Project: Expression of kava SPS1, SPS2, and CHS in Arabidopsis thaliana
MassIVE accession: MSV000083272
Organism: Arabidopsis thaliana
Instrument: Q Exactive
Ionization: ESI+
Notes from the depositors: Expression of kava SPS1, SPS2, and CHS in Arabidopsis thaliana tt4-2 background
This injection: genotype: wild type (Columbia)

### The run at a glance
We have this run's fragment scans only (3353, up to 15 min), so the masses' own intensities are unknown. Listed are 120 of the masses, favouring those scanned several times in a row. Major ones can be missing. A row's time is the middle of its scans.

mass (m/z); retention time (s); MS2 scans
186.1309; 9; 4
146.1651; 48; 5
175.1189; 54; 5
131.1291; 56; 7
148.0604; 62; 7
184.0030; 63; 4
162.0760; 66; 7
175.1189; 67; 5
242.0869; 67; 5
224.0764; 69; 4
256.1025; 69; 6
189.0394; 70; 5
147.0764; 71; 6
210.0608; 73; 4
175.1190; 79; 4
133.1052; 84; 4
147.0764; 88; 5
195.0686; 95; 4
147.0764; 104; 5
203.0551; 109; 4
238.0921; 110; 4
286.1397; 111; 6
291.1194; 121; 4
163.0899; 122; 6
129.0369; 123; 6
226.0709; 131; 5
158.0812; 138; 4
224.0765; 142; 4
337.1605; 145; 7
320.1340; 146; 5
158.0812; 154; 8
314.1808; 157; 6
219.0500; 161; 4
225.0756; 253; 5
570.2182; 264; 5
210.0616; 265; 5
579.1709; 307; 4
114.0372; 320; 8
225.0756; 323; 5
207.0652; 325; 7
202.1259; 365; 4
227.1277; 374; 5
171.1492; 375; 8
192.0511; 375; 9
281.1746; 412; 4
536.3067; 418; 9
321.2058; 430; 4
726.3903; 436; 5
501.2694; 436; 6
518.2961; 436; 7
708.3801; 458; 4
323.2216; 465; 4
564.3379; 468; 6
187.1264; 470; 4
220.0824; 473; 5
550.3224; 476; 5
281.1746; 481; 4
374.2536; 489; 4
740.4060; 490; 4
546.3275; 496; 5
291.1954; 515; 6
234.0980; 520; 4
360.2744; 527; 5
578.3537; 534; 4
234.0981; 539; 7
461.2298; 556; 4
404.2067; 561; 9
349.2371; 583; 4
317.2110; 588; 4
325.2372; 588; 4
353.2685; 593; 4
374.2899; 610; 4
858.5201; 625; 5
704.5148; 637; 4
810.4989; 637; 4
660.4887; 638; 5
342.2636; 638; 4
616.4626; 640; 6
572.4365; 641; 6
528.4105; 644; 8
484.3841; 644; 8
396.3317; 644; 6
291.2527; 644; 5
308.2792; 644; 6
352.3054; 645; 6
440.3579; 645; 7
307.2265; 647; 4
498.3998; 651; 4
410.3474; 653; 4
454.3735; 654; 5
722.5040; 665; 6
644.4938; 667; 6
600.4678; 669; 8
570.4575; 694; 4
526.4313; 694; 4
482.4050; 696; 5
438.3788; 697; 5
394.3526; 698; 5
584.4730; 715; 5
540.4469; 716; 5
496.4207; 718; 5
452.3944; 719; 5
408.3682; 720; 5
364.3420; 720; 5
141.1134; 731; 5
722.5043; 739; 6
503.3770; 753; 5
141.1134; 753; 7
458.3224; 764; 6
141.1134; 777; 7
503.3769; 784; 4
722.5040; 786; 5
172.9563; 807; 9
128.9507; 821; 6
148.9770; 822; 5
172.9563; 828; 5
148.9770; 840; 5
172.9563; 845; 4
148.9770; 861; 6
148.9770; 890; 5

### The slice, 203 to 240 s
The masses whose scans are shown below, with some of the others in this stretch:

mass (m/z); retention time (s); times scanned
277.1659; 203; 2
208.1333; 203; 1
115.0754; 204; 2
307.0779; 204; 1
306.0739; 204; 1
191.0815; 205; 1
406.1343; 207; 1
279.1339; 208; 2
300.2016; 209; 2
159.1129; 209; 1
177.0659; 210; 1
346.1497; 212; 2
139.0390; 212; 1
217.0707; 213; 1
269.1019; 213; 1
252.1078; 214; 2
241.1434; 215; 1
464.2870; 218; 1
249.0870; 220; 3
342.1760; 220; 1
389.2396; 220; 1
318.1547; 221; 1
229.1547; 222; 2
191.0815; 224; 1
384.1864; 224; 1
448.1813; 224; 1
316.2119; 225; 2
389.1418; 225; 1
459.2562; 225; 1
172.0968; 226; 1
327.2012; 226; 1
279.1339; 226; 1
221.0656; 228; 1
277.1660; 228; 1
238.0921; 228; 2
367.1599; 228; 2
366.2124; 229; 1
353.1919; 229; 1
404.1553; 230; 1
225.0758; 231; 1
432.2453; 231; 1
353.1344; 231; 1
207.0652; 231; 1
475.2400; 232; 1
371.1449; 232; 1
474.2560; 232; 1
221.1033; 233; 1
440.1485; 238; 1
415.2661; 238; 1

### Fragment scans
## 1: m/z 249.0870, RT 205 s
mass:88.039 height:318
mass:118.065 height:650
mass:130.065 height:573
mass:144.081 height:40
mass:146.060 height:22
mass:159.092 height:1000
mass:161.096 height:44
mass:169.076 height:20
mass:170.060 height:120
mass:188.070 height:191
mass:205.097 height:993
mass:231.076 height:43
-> Likely formula C12H12N2O4 ([M+H]+, ion C12H13N2O4+).
Annotated peaks:
- 231.076: C12H11N2O3+ (H2O lost)
- 205.097: C11H13N2O2+ (CO2 lost)
- 188.070: C11H10NO2+ (CH3NO2 lost)
- 170.060: C11H8NO+ (CH5NO3 lost)
- 159.092: C10H11N2+ (C2H2O4 lost)
- 144.081: C10H10N+
- 130.065: C9H8N+
- 118.065: C8H8N+
- 88.039: C3H6NO2+

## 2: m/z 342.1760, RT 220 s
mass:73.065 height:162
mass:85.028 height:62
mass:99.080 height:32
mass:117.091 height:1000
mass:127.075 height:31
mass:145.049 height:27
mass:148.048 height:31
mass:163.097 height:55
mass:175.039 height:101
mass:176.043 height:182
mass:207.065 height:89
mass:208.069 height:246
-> Likely formula C13H24O9 ([M+NH4]+, ion C13H28NO9+).
Annotated peaks:
- 175.039: C10H7O3+
- 163.097: C7H15O4+
- 117.091: C6H13O2+
- 85.028: C4H5O2+
- 73.065: C4H9O+

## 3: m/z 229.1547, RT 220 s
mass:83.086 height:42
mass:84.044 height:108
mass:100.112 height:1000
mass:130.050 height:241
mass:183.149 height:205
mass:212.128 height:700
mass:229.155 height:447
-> Likely formula C11H20N2O3 ([M+H]+, ion C11H21N2O3+).
Possible structures for C11H20N2O3 [M+H]+ (probability):
- 0.49 2-amino-5-(cyclohexylamino)-5-oxopentanoic acid, NC(CCC(=O)NC1CCCCC1)C(=O)O
- 0.51 something else
Annotated peaks:
- 229.155: C11H21N2O3+ (precursor)
- 212.128: C11H18NO3+ (NH3 lost)
- 183.149: C10H19N2O+ (CH2O2 lost)
- 130.050: C5H8NO3+ (C6H13N lost)
- 100.112: C6H14N+
- 84.044: C4H6NO+
- 83.086: C6H11+

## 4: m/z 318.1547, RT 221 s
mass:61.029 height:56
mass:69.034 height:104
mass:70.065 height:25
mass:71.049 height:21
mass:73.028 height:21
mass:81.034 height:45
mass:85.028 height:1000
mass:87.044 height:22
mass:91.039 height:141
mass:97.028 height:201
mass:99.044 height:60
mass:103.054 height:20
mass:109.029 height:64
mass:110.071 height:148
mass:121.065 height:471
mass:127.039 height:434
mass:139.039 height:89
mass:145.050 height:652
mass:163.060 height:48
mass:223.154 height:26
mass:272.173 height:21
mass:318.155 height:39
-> [M+NH4]+ of C14H20O7; a weak lead is Salidroside, OCC1OC(OCCc2ccc(O)cc2)C(O)C(O)C1O or something close to it.
Annotated peaks:
- 318.155: C14H24NO7+ (precursor)
- 163.060: C6H11O5+
- 145.050: C6H9O4+
- 139.039: C7H7O3+
- 127.039: C6H7O3+
- 121.065: C8H9O+
- 109.029: C6H5O2+
- 99.044: C5H7O2+
- 97.028: C5H5O2+
- 91.039: C3H7O3+
- 85.028: C4H5O2+
- 81.034: C5H5O+
- 69.034: C4H5O+
- 61.029: C2H5O2+

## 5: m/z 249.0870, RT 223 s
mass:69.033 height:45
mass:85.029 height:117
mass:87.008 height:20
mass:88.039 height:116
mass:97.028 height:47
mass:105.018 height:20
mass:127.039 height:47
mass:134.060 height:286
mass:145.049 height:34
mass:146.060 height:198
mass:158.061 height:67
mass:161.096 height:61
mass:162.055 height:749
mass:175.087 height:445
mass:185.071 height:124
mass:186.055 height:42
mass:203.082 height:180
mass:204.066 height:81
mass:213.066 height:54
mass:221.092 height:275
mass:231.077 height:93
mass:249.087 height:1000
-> Likely formula C12H12N2O4 ([M+H]+, ion C12H13N2O4+).
Possible structures for C12H12N2O4 [M+H]+ (probability):
- 0.43 2-formamido-3-(5-hydroxy-1H-indol-3-yl)propanoic acid, O=CNC(Cc1c[nH]c2ccc(O)cc12)C(=O)O
- 0.57 something else
Annotated peaks:
- 249.087: C12H13N2O4+ (precursor)
- 231.077: C12H11N2O3+ (H2O lost)
- 221.092: C11H13N2O3+ (CO lost)
- 213.066: C12H9N2O2+ (2 H2O lost)
- 204.066: C11H10NO3+ (CH3NO lost)
- 203.082: C11H11N2O2+ (CH2O2 lost)
- 186.055: C11H8NO2+ (CH5NO2 lost)
- 185.071: C11H9N2O+ (CH2O2 + H2O lost)
- 175.087: C10H11N2O+ (C2H2O3 lost)
- 162.055: C9H8NO2+ (C3H5NO2 lost)
- 161.096: C11H13O+ (CN2O3 lost)
- 158.061: C10H8NO+ (C2H5NO3 lost)
- 146.060: C9H8NO+
- 145.049: C6H9O4+
- 134.060: C8H8NO+
- 127.039: C6H7O3+
- 97.028: C5H5O2+
- 88.039: C3H6NO2+
- 85.029: C4H5O2+
- 69.033: C4H5O+

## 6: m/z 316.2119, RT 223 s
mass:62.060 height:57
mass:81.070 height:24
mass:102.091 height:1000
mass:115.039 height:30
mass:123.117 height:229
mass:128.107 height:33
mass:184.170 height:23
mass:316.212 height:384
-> Likely formula C16H29NO5 ([M+H]+, ion C16H30NO5+). Class: Fatty Acyls.
Possible structures for C16H29NO5 [M+H]+ (probability):
- 0.11 COC(=O)CCC(=O)OCCN1C(C)(C)CC(O)CC1(C)C
- 0.03 CC1(C)CC(OC(=O)CCCC(=O)O)CC(C)(C)N1CCO (in silico)
- 0.03 COC(=O)CCC(=O)OC1CC(C)(C)N(CCO)C(C)(C)C1 (in silico)
- 0.83 something else
Annotated peaks:
- 316.212: C16H30NO5+ (precursor)
- 123.117: C9H15+
- 102.091: C5H12NO+
- 62.060: C2H8NO+

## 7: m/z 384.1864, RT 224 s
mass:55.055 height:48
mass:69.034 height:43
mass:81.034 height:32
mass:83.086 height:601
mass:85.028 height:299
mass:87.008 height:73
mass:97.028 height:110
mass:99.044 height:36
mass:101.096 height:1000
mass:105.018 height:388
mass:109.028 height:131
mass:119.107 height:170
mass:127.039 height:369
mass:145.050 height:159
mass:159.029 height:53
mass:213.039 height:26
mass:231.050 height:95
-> Likely formula C15H26O10 ([M+NH4]+, ion C15H30NO10+).
Annotated peaks:
- 159.029: C6H7O5+
- 145.050: C6H9O4+
- 127.039: C6H7O3+
- 119.107: C6H15O2+
- 109.028: C6H5O2+
- 105.018: C3H5O4+
- 101.096: C6H13O+
- 97.028: C5H5O2+
- 87.008: C3H3O3+
- 85.028: C4H5O2+
- 83.086: C6H11+
- 69.034: C4H5O+
- 55.055: C4H7+

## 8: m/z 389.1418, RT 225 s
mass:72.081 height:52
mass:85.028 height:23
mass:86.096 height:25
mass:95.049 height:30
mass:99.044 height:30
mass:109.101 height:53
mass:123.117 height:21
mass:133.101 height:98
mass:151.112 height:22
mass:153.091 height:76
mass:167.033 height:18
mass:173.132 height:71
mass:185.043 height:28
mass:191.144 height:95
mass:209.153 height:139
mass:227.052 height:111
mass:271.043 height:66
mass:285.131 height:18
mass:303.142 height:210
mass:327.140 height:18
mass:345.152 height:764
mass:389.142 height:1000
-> Elutes with scan 7, and together they fit one molecule, C15H26O10, as [M+NH4]+ there and [M+Na]+ here. So this ion is probably C15H26NaO10+.
Annotated peaks:
- 389.142: C15H26NaO10+ (precursor)
- 345.152: C14H26NaO8+ (CO2 lost)
- 303.142: C12H24NaO7+ (C3H2O3 lost)
- 271.043: C9H12NaO8+
- 227.052: C8H12NaO6+
- 209.153: C13H21O2+
- 191.144: C13H19O+
- 173.132: C13H17+
- 153.091: C9H13O2+
- 133.101: C10H13+
- 109.101: C8H13+

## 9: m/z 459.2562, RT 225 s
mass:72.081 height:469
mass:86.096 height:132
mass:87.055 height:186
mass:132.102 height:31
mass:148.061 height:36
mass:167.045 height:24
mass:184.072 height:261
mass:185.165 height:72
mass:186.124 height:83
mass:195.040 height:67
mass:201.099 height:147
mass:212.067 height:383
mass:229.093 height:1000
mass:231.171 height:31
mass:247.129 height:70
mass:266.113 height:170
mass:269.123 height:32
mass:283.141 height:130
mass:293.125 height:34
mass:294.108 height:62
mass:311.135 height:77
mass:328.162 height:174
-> Likely formula C19H34N6O7 ([M+H]+, ion C19H35N6O7+).
Possible structures for C19H34N6O7 [M+H]+ (probability):
- 0.12 CC(C)CC(NC(=O)C(NC(=O)C(CC(N)=O)NC(=O)C(N)CC(N)=O)C(C)C)C(=O)O (in silico)
- 0.04 CCC(C)C(NC(=O)C(NC(=O)C(CC(N)=O)NC(=O)C(N)CC(N)=O)C(C)C)C(=O)O (in silico)
- 0.84 something else
Annotated peaks:
- 328.162: C13H22N5O5+
- 311.135: C13H19N4O5+
- 283.141: C12H19N4O4+
- 266.113: C12H16N3O4+
- 247.129: C10H19N2O5+
- 229.093: C8H13N4O4+
- 212.067: C8H10N3O4+
- 201.099: C7H13N4O3+
- 195.040: C8H7N2O4+
- 186.124: C8H16N3O2+
- 185.165: C10H21N2O+
- 184.072: C7H10N3O3+
- 87.055: C3H7N2O+
- 86.096: C5H12N+
- 72.081: C4H10N+

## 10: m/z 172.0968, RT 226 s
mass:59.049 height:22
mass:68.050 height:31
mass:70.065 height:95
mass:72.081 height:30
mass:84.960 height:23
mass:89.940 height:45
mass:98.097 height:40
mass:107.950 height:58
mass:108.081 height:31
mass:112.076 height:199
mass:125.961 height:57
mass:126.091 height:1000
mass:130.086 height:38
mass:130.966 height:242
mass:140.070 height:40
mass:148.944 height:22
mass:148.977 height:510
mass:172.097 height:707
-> Composition C8H14NO3+; not identified further.
Annotated peaks:
- 172.097: C8H14NO3+ (precursor)
- 140.070: C7H10NO2+ (CH4O lost)
- 126.091: C7H12NO+ (CH2O2 lost)
- 112.076: C6H10NO+ (C2H4O2 lost)
- 70.065: C4H8N+

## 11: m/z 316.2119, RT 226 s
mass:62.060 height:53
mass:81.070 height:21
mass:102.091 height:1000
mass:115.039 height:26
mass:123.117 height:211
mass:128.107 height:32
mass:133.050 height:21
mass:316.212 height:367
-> Likely formula C16H29NO5 ([M+H]+, ion C16H30NO5+).
Possible structures for C16H29NO5 [M+H]+ (probability):
- 0.11 COC(=O)CCC(=O)OCCN1C(C)(C)CC(O)CC1(C)C
- 0.03 CC1(C)CC(OC(=O)CCCC(=O)O)CC(C)(C)N1CCO (in silico)
- 0.03 COC(=O)CCC(=O)OC1CC(C)(C)N(CCO)C(C)(C)C1 (in silico)
- 0.83 something else
Annotated peaks:
- 316.212: C16H30NO5+ (precursor)
- 123.117: C9H15+
- 102.091: C5H12NO+
- 62.060: C2H8NO+

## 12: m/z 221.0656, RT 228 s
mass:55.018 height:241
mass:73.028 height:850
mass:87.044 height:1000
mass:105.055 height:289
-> Likely formula C8H12O7 ([M+H]+, ion C8H13O7+).
Annotated peaks:
- 105.055: C4H9O3+
- 87.044: C4H7O2+
- 73.028: C3H5O2+
- 55.018: C3H3O+

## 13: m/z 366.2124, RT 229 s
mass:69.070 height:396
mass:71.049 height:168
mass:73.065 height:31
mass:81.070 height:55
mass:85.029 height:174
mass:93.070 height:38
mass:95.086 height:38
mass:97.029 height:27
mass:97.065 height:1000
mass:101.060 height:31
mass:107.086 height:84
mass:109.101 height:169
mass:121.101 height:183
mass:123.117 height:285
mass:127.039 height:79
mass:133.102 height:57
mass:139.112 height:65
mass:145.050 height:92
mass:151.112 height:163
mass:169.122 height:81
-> Likely formula C16H28O8 ([M+NH4]+, ion C16H32NO8+).
Annotated peaks:
- 169.122: C10H17O2+
- 151.112: C10H15O+
- 145.050: C6H9O4+
- 139.112: C9H15O+
- 133.102: C10H13+
- 127.039: C6H7O3+
- 123.117: C9H15+
- 121.101: C9H13+
- 109.101: C8H13+
- 107.086: C8H11+
- 97.065: C6H9O+
- 85.029: C4H5O2+
- 81.070: C6H9+
- 71.049: C4H7O+
- 69.070: C5H9+

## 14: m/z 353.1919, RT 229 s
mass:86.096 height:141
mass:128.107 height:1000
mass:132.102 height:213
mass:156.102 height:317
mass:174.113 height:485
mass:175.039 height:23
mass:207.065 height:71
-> Likely formula C14H25NO8 ([M+NH4]+, ion C14H29N2O8+).
Annotated peaks:
- 207.065: C11H11O4+
- 174.113: C8H16NO3+
- 156.102: C8H14NO2+
- 132.102: C6H14NO2+
- 128.107: C7H14NO+
- 86.096: C5H12N+

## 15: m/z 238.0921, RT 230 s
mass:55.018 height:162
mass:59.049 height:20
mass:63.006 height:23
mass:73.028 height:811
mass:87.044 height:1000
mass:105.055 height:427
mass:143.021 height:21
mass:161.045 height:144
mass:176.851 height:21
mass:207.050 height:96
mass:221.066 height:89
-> Comes out with scan 12, and the two masses fit one molecule, C8H12O7, as [M+H]+ there and [M+NH4]+ here. That would make the ion C8H16NO7+.
Annotated peaks:
- 221.066: C8H13O7+ (NH3 lost)
- 207.050: C7H11O7+ (CH5N lost)
- 161.045: C6H9O5+ (C2H7NO2 lost)
- 105.055: C4H9O3+
- 87.044: C4H7O2+
- 73.028: C3H5O2+
- 55.018: C3H3O+

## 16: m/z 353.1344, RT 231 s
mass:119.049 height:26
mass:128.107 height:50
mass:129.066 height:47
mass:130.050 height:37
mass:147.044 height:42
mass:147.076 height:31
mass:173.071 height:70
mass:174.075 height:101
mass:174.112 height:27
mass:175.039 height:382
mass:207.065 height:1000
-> Likely formula C16H20N2O7 ([M+H]+, ion C16H21N2O7+).
Possible structures for C16H20N2O7 [M+H]+ (probability):
- 0.22 COc1cc(C=CC(=O)NC(CCC(N)=O)C(=O)O)cc(OC)c1O (in silico)
- 0.78 something else
Annotated peaks:
- 207.065: C11H11O4+
- 175.039: C10H7O3+
- 173.071: C10H9N2O+
- 147.044: C9H7O2+
- 129.066: C5H9N2O2+
- 128.107: C7H14NO+

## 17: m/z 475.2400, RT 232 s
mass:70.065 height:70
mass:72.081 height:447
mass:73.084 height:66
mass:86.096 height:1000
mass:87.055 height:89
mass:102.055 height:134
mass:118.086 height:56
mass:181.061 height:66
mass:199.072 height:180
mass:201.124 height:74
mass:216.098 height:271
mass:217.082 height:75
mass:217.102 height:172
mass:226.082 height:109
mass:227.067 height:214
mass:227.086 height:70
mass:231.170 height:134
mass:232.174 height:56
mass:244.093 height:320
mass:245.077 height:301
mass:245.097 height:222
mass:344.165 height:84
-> Likely formula C20H34N4O9 ([M+H]+, ion C20H35N4O9+).
Annotated peaks:
- 245.077: C9H13N2O6+
- 244.093: C9H14N3O5+
- 231.170: C11H23N2O3+
- 227.086: C18H11+
- 227.067: C9H11N2O5+
- 226.082: C9H12N3O4+
- 217.102: C17H13+
- 217.082: C8H13N2O5+
- 216.098: C8H14N3O4+
- 201.124: C9H17N2O3+
- 199.072: C8H11N2O4+
- 181.061: C8H9N2O3+
- 118.086: C5H12NO2+
- 102.055: C4H8NO2+
- 87.055: C3H7N2O+
- 86.096: C5H12N+
- 72.081: C4H10N+
- 70.065: C4H8N+

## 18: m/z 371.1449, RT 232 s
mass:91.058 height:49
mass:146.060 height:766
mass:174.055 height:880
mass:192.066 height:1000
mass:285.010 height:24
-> Likely formula C16H19NO8 ([M+NH4]+, ion C16H23N2O8+).
Possible structures for C16H19NO8 [M+NH4]+ (probability):
- 0.35 2-oxindole-3-acetyl-glucose, O=C(CC1C(=O)Nc2ccccc21)OC1OC(CO)C(O)C(O)C1O
- 0.03 O=C(O)Cc1cn(OC2OC(CO)C(O)C(O)C2O)c2ccccc12
- 0.03 O=C(O)CC1C(=O)N(C2OC(CO)C(O)C(O)C2O)c2ccccc21
- 0.59 something else
Annotated peaks:
- 192.066: C10H10NO3+
- 174.055: C10H8NO2+
- 146.060: C9H8NO+

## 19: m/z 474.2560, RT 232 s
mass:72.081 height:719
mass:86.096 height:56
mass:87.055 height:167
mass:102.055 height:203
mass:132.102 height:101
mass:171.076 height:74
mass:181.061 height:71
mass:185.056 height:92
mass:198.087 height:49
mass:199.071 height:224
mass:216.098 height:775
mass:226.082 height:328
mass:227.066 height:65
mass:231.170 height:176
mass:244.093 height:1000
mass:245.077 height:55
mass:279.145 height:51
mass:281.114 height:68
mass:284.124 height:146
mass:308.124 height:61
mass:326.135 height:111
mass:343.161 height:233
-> Likely formula C20H35N5O8 ([M+H]+, ion C20H36N5O8+).
Annotated peaks:
- 343.161: C14H23N4O6+
- 326.135: C14H20N3O6+
- 284.124: C12H18N3O5+
- 281.114: C13H17N2O5+
- 279.145: C13H19N4O3+
- 245.077: C9H13N2O6+
- 244.093: C9H14N3O5+
- 231.170: C11H23N2O3+
- 227.066: C9H11N2O5+
- 226.082: C9H12N3O4+
- 216.098: C8H14N3O4+
- 199.071: C8H11N2O4+
- 198.087: C8H12N3O3+
- 185.056: C7H9N2O4+
- 181.061: C8H9N2O3+
- 171.076: C7H11N2O3+
- 132.102: C6H14NO2+
- 102.055: C4H8NO2+
- 87.055: C3H7N2O+
- 86.096: C5H12N+
- 72.081: C4H10N+

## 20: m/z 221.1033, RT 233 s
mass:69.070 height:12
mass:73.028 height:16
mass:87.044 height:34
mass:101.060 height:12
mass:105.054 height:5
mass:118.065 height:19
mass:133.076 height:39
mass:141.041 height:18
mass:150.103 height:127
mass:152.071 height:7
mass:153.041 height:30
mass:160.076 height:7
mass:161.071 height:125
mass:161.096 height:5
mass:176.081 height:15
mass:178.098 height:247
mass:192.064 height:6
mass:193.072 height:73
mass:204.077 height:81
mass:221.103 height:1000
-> Composition C10H13N4O2+; not identified further.
Annotated peaks:
- 221.103: C10H13N4O2+ (precursor)
- 204.077: C10H10N3O2+ (NH3 lost)
- 193.072: C8H9N4O2+ (C2H4 lost)
- 178.098: C9H12N3O+ (HNCO lost)
- 176.081: C9H10N3O+ (CH3NO lost)
- 161.071: C9H9N2O+ (CH4N2O lost)
- 153.041: C5H5N4O2+ (C5H8 lost)
- 150.103: C8H12N3+ (C2HNO2 lost)
- 141.041: C4H5N4O2+ (C6H8 lost)
- 133.076: C8H9N2+ (C2H4N2O2 lost)
- 118.065: C8H8N+
- 101.060: C5H9O2+
- 87.044: C4H7O2+
- 73.028: C3H5O2+
- 69.070: C5H9+

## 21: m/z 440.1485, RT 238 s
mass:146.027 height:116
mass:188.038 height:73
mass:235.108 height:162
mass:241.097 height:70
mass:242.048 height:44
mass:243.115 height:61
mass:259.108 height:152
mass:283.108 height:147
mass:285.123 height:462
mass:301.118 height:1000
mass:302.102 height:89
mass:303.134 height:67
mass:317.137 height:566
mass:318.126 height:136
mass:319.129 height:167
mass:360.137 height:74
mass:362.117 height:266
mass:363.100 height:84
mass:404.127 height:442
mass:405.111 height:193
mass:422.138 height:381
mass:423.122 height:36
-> Likely formula C19H25N3O7S ([M+H]+, ion C19H26N3O7S+).
Annotated peaks:
- 422.138: C19H24N3O6S+ (H2O lost)
- 405.111: C19H21N2O6S+ (H2O + NH3 lost)
- 404.127: C19H22N3O5S+ (2 H2O lost)
- 363.100: C17H19N2O5S+ (C2H7NO2 lost)
- 362.117: C17H20N3O4S+ (C2H6O3 lost)
- 360.137: C18H22N3O3S+ (CH4O4 lost)
- 319.129: C16H19N2O5+
- 317.137: C16H19N3O4+•
- 303.134: C16H19N2O4+
- 301.118: C16H17N2O4+
- 285.123: C16H17N2O3+
- 283.108: C16H15N2O3+
- 259.108: C14H15N2O3+
- 243.115: C11H19N2O2S+
- 242.048: C10H12NO4S+
- 241.097: C14H13N2O2+
- 235.108: C12H15N2O3+
- 188.038: C7H10NO3S+
- 146.027: C5H8NO2S+

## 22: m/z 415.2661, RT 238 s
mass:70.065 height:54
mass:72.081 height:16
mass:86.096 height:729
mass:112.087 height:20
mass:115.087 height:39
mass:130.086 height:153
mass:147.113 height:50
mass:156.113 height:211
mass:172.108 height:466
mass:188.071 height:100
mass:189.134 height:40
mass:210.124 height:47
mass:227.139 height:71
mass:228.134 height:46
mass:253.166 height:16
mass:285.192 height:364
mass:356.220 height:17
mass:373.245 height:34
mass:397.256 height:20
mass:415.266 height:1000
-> Likely formula C18H34N6O5 ([M+H]+, ion C18H35N6O5+).
Annotated peaks:
- 415.266: C18H35N6O5+ (precursor)
- 373.245: C17H33N4O5+ (CH2N2 lost)
- 285.192: C13H25N4O3+
- 228.134: C10H18N3O3+
- 227.139: C11H19N2O3+
- 210.124: C10H16N3O2+
- 189.134: C7H17N4O2+
- 188.071: C11H10NO2+
- 172.108: C7H14N3O2+
- 156.113: C7H14N3O+
- 147.113: C6H15N2O2+
- 130.086: C6H12NO2+
- 115.087: C5H11N2O+
- 86.096: C5H12N+
- 70.065: C4H8N+

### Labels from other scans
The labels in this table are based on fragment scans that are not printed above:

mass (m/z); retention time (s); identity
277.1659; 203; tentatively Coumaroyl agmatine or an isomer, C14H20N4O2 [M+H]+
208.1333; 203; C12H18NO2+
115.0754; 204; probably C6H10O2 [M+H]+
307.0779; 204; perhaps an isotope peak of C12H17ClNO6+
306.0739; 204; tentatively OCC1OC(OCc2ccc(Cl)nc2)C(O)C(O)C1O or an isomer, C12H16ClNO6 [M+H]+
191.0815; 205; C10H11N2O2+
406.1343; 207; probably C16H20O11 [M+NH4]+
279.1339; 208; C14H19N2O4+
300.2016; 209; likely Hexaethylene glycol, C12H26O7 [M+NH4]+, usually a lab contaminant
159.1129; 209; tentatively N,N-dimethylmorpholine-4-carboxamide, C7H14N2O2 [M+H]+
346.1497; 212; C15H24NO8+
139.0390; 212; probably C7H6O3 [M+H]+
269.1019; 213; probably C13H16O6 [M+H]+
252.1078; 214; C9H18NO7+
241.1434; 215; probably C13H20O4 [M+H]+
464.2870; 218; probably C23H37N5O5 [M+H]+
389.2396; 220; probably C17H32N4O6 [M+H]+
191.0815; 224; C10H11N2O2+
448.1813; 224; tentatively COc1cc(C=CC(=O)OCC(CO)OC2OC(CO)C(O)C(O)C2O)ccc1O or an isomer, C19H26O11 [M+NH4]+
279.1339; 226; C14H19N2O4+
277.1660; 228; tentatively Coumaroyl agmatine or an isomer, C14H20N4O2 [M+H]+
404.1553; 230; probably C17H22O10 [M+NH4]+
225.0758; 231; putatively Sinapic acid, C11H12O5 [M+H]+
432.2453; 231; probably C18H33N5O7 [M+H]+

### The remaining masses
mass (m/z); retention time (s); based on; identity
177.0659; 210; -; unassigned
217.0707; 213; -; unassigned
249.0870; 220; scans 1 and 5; probably C12H12N2O4 [M+H]+
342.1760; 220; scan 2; probably C13H24O9 [M+NH4]+
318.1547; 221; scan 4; tentatively Salidroside or an isomer, C14H20O7 [M+NH4]+
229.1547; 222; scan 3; probably C11H20N2O3 [M+H]+
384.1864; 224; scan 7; probably C15H26O10 [M+NH4]+
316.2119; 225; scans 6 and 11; probably C16H29NO5 [M+H]+
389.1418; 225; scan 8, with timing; probably [M+Na]+ of the molecule that gives 384.1864 (C15H26O10)
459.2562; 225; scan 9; probably C19H34N6O7 [M+H]+
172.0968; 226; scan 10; C8H14NO3+
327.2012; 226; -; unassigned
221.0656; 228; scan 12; probably C8H12O7 [M+H]+
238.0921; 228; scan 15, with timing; probably [M+NH4]+ of the molecule that gives 221.0656 (C8H12O7)
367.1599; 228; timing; probably [M+H]+ of the molecule that gives 384.1864 (C15H26O10)
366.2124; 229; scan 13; probably C16H28O8 [M+NH4]+
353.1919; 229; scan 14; probably C14H25NO8 [M+NH4]+
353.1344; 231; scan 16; probably C16H20N2O7 [M+H]+
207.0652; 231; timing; probably [M+H-H2O]+ of the molecule that gives 225.0758 (putatively Sinapic acid)
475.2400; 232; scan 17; probably C20H34N4O9 [M+H]+
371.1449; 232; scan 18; probably C16H19NO8 [M+NH4]+
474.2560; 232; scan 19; probably C20H35N5O8 [M+H]+
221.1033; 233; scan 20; C10H13N4O2+
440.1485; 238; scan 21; probably C19H25N3O7S [M+H]+
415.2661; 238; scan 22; probably C18H34N6O5 [M+H]+

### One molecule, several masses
- At 224 s, 3 masses probably come from one molecule, C15H26O10: 384.1864 [M+NH4]+, 367.1599 [M+H]+ and 389.1418 [M+Na]+.
- At 228 s, 2 masses probably come from one molecule, C8H12O7: 221.0656 [M+H]+ and 238.0921 [M+NH4]+.
- At 231 s, 2 masses probably come from one molecule, putatively Sinapic acid (C11H12O5): 225.0758 [M+H]+ and 207.0652 [M+H-H2O]+.